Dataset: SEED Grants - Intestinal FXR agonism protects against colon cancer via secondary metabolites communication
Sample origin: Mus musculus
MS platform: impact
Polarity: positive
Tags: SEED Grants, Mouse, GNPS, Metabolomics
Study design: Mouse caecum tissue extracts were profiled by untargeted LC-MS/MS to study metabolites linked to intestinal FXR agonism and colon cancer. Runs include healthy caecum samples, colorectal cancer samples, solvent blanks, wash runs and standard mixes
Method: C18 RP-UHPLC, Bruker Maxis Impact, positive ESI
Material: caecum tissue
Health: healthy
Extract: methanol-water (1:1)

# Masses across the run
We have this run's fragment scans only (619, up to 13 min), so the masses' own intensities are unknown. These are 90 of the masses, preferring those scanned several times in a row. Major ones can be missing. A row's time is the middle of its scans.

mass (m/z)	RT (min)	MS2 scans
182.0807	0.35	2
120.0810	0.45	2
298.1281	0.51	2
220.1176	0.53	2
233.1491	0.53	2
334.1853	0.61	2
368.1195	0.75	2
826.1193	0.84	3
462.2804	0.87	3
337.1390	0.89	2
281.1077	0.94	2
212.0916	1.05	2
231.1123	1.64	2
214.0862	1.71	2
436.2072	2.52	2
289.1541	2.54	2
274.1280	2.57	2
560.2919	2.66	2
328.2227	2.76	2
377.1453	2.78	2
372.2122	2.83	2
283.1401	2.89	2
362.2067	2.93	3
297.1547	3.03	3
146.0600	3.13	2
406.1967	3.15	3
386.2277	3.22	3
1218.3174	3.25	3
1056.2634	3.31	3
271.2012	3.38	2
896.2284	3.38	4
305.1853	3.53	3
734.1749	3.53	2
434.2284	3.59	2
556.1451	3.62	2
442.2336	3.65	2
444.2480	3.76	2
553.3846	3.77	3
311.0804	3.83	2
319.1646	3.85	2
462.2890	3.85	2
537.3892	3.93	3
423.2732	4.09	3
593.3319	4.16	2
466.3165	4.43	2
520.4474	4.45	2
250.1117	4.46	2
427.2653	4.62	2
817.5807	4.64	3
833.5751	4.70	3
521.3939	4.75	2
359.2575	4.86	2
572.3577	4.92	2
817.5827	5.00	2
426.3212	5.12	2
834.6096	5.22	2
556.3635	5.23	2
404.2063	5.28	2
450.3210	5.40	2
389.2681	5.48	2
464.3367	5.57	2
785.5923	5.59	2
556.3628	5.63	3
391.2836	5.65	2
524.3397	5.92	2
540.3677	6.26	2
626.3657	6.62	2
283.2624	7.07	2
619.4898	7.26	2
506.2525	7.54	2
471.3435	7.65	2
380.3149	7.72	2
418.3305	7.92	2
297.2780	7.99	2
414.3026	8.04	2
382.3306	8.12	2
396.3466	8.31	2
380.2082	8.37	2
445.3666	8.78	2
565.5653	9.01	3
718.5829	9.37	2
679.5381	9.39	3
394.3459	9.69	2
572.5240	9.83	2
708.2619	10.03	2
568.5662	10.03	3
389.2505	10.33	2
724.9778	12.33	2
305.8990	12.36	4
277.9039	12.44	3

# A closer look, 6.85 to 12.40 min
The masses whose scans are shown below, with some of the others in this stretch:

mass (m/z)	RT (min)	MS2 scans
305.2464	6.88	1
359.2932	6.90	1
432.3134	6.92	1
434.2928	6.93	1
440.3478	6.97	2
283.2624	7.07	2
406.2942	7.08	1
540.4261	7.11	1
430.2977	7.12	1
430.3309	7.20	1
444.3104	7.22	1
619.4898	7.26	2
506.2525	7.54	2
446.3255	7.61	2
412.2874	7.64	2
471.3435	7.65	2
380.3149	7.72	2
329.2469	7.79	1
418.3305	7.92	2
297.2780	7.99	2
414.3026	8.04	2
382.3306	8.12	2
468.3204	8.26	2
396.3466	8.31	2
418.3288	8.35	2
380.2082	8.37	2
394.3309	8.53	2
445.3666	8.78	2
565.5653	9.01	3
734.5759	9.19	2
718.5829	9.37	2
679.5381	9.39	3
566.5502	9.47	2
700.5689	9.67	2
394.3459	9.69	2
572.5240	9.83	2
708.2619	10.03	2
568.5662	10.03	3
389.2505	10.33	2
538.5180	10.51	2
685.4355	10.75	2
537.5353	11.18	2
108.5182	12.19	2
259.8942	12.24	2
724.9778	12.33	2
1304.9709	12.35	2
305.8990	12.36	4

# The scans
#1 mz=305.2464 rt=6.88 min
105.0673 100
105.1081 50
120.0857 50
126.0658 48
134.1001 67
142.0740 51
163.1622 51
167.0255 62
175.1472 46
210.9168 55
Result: Tentative composition C20H33O2+.

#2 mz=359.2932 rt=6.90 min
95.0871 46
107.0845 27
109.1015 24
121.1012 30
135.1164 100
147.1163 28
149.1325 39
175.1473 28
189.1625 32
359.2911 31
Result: Tentatively Lithocholic acid, CC(CCC(=O)O)C1CCC2C3CCC4CC(O)CCC4(C)C3CCC12C (C24H40O3, [M+H-H2O]+).
Possible structures for C24H40O3 [M+H-H2O]+ (probability): 0.57 Lithocholic acid, CC(CCC(=O)O)C1CCC2C3CCC4CC(O)CCC4(C)C3CCC12C; 0.04 CC(CCC(=O)O)C1CCC2C3CCC4CCCC(O)C4(C)C3CCC12C; 0.03 7alpha-Hydroxy-5beta-cholan-24-oic Acid, CC(CCC(=O)O)C1CCC2C3C(O)CC4CCCCC4(C)C3CCC12C; 0.36 not listed
Assigned peaks: 107.0845 C8H11+; 109.1015 C8H13+; 121.1012 C9H13+; 135.1164 C10H15+; 147.1163 C11H15+; 149.1325 C11H17+; 175.1473 C13H19+; 359.2911 C24H39O2+ precursor

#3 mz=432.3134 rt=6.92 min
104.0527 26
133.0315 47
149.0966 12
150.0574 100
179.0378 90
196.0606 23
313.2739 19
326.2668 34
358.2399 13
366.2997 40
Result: Ion formula C23H46NO4S+; adduct and structure open. A better scan would help confirm this.
Assigned peaks: 104.0527 C4H10NS+; 133.0315 C5H9O2S+; 149.0966 C10H13O+; 150.0574 C5H12NO2S+; 179.0378 C6H11O4S+; 313.2739 C19H37O3+; 358.2399 C19H36NO3S+; 366.2997 C22H40NO3+

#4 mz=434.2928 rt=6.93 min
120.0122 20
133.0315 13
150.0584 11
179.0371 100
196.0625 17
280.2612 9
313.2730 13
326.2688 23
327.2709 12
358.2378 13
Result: Tentatively CCCCCCCCCCCCCCCC(=O)NC(CSCC(O)CO)C(=O)O or a related isomer (C22H43NO5S, [M+H]+).
Assigned peaks: 120.0122 C3H6NO2S+; 133.0315 C5H9O2S+; 150.0584 C5H12NO2S+; 179.0371 C6H11O4S+; 313.2730 C19H37O3+; 326.2688 C19H36NO3+; 327.2709 C20H39OS+

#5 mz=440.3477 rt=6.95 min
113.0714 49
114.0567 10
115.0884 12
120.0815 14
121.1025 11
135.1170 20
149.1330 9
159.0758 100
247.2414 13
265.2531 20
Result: A weak lead: FA 18:1 amide of citrulline, C24H45N3O4, [M+H]+.
Assigned peaks: 113.0714 C5H9N2O+; 120.0815 C8H10N+; 135.1170 C10H15+; 149.1330 C11H17+; 159.0758 C6H11N2O3+; 247.2414 C18H31+; 265.2531 C18H33O+

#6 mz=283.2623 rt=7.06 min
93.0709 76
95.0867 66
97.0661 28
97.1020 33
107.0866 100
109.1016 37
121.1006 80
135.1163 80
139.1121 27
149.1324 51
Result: Ion formula C18H35O2+; adduct and structure open. Another ion of the same compound would help confirm this.

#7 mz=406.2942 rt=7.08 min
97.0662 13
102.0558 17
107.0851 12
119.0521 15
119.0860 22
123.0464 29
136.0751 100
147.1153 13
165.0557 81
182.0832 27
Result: [M+H]+ of C24H39NO4; probably Tyr-C15:0, CCCCCCCCCCCCCCC(=O)NC(Cc1ccc(O)cc1)C(=O)O or a near isomer.

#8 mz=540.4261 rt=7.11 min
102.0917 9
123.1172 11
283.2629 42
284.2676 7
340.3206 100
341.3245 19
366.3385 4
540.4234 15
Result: C31H58NO6+; most likely C31H57NO6 as [M+H]+. No structure assigned.
Possible structures for C31H57NO6 [M+H]+ (probability): 0.23 CCCCCCCCCCCCCCCC(=O)OCCN1C(C)(C)CC(OC(=O)CCC(=O)O)CC1(C)C (in silico); 0.77 not listed
Assigned peaks: 102.0917 C5H12NO+; 123.1172 C9H15+; 283.2629 C18H35O2+; 340.3206 C21H42NO2+; 540.4234 C31H58NO6+ precursor

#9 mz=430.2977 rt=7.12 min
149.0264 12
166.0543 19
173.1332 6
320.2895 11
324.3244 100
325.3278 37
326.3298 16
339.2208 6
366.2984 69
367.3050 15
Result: C23H44NO4S+; most likely C23H43NO4S as [M+H]+. No structure assigned. A better scan would help confirm this.
Assigned peaks: 149.0264 C5H9O3S+; 173.1332 C13H17+; 324.3244 C21H42NO+; 366.2984 C22H40NO3+

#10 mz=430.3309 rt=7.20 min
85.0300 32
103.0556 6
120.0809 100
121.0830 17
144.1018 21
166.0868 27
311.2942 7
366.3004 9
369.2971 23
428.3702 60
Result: Ion formula C27H44NO3+; adduct and structure open.
Assigned peaks: 120.0809 C8H10N+; 144.1018 C7H14NO2+; 166.0868 C9H12NO2+; 311.2942 C20H39O2+; 366.3004 C22H40NO3+

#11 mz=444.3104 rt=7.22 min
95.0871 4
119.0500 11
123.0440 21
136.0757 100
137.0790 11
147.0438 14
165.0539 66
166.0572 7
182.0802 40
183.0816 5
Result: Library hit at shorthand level: FA 18:2 amide of tyrosine | C27H41NO4 | [M+H]+.
Assigned peaks: 119.0500 C8H7O+; 123.0440 C7H7O2+; 136.0757 C8H10NO+; 147.0438 C9H7O2+; 165.0539 C9H9O3+; 182.0802 C9H12NO3+

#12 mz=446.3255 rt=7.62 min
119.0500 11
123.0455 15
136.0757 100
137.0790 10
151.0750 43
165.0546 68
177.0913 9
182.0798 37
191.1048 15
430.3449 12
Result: Ion formula C27H44NO4+; adduct and structure open.
Assigned peaks: 119.0500 C8H7O+; 136.0757 C8H10NO+; 151.0750 C9H11O2+; 165.0546 C9H9O3+; 177.0913 C11H13O2+

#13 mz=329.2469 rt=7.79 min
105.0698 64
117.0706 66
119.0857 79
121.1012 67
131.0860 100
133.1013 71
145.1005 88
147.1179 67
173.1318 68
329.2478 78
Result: Ion formula C22H33O2+; adduct and structure open.
Assigned peaks: 105.0698 C8H9+; 117.0706 C9H9+; 119.0857 C9H11+; 121.1012 C9H13+; 131.0860 C10H11+; 133.1013 C10H13+; 145.1005 C11H13+; 173.1318 C13H17+; 329.2478 C22H33O2+ precursor

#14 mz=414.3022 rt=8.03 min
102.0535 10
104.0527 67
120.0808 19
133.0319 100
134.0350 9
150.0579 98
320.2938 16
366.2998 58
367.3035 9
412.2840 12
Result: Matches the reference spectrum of FA 18:1 amide of methionine: C23H43NO3S, ion [M+H]+.
Assigned peaks: 104.0527 C4H10NS+; 120.0808 C8H10N+; 133.0319 C5H9O2S+; 150.0579 C5H12NO2S+; 320.2938 C21H38NO+; 366.2998 C22H40NO3+

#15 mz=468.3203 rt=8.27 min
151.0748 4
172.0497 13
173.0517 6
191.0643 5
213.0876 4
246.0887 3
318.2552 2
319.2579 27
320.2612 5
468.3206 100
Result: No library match. No formula scored well. By mass alone: 172.0497 C9H6N3O+.

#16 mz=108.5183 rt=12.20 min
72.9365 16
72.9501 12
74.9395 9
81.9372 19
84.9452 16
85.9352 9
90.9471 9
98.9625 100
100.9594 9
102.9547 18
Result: Likely inorganic or metal-containing ion. A better scan would help confirm this.

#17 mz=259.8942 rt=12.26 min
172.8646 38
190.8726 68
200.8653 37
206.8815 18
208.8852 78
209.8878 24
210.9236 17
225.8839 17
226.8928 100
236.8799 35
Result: Likely inorganic or metal-containing ion.

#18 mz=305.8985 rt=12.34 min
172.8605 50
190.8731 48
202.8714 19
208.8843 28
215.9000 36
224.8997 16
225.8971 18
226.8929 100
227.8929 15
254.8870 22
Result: Likely inorganic or metal-containing ion.

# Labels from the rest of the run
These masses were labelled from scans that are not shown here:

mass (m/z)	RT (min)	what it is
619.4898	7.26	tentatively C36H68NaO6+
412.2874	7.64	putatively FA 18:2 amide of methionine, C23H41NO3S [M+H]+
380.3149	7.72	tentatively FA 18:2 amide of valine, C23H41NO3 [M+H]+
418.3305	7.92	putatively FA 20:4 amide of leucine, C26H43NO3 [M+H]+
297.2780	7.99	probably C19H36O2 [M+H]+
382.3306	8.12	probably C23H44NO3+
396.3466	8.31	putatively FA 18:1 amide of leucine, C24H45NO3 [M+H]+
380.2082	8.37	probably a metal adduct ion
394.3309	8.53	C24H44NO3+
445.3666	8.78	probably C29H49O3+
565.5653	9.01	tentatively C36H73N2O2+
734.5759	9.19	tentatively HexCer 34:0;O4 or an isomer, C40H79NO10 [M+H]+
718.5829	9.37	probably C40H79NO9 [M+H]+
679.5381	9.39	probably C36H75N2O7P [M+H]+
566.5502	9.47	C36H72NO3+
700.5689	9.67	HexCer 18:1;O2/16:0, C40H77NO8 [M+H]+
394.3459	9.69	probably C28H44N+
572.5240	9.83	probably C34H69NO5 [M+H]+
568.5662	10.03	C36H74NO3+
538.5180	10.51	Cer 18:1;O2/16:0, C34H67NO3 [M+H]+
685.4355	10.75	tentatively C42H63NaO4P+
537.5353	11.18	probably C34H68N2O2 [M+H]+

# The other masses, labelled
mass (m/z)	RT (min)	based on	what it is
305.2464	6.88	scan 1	tentatively C20H33O2+
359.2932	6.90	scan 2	tentatively Lithocholic acid, C24H40O3 [M+H-H2O]+
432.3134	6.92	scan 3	probably C23H46NO4S+
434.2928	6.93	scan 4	tentatively CCCCCCCCCCCCCCCC(=O)NC(CSCC(O)CO)C(=O)O or an isomer, C22H43NO5S [M+H]+
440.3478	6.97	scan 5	tentatively FA 18:1 amide of citrulline, C24H45N3O4 [M+H]+
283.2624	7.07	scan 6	probably C18H35O2+
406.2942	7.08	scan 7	likely Tyr-C15:0 or an isomer, C24H39NO4 [M+H]+
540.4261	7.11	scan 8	probably C31H57NO6 [M+H]+
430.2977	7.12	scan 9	probably C23H43NO4S [M+H]+
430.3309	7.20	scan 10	C27H44NO3+
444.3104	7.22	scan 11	putatively FA 18:2 amide of tyrosine, C27H41NO4 [M+H]+
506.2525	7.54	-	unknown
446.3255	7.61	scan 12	C27H44NO4+
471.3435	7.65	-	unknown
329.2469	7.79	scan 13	C22H33O2+
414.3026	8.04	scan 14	putatively FA 18:1 amide of methionine, C23H43NO3S [M+H]+
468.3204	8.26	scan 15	unknown
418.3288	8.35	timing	probably [M+Na]+ of the molecule that gives 396.3466 (putatively FA 18:1 amide of leucine)
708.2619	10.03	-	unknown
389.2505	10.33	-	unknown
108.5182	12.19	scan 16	probably an inorganic or metal-containing ion
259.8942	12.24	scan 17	probably an inorganic or metal-containing ion
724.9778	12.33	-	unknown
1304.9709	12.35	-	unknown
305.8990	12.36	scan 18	probably an inorganic or metal-containing ion

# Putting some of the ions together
- At 8.31 min, 2 masses probably come from one molecule, putatively FA 18:1 amide of leucine (C24H45NO3): 396.3466 [M+H]+ and 418.3288 [M+Na]+.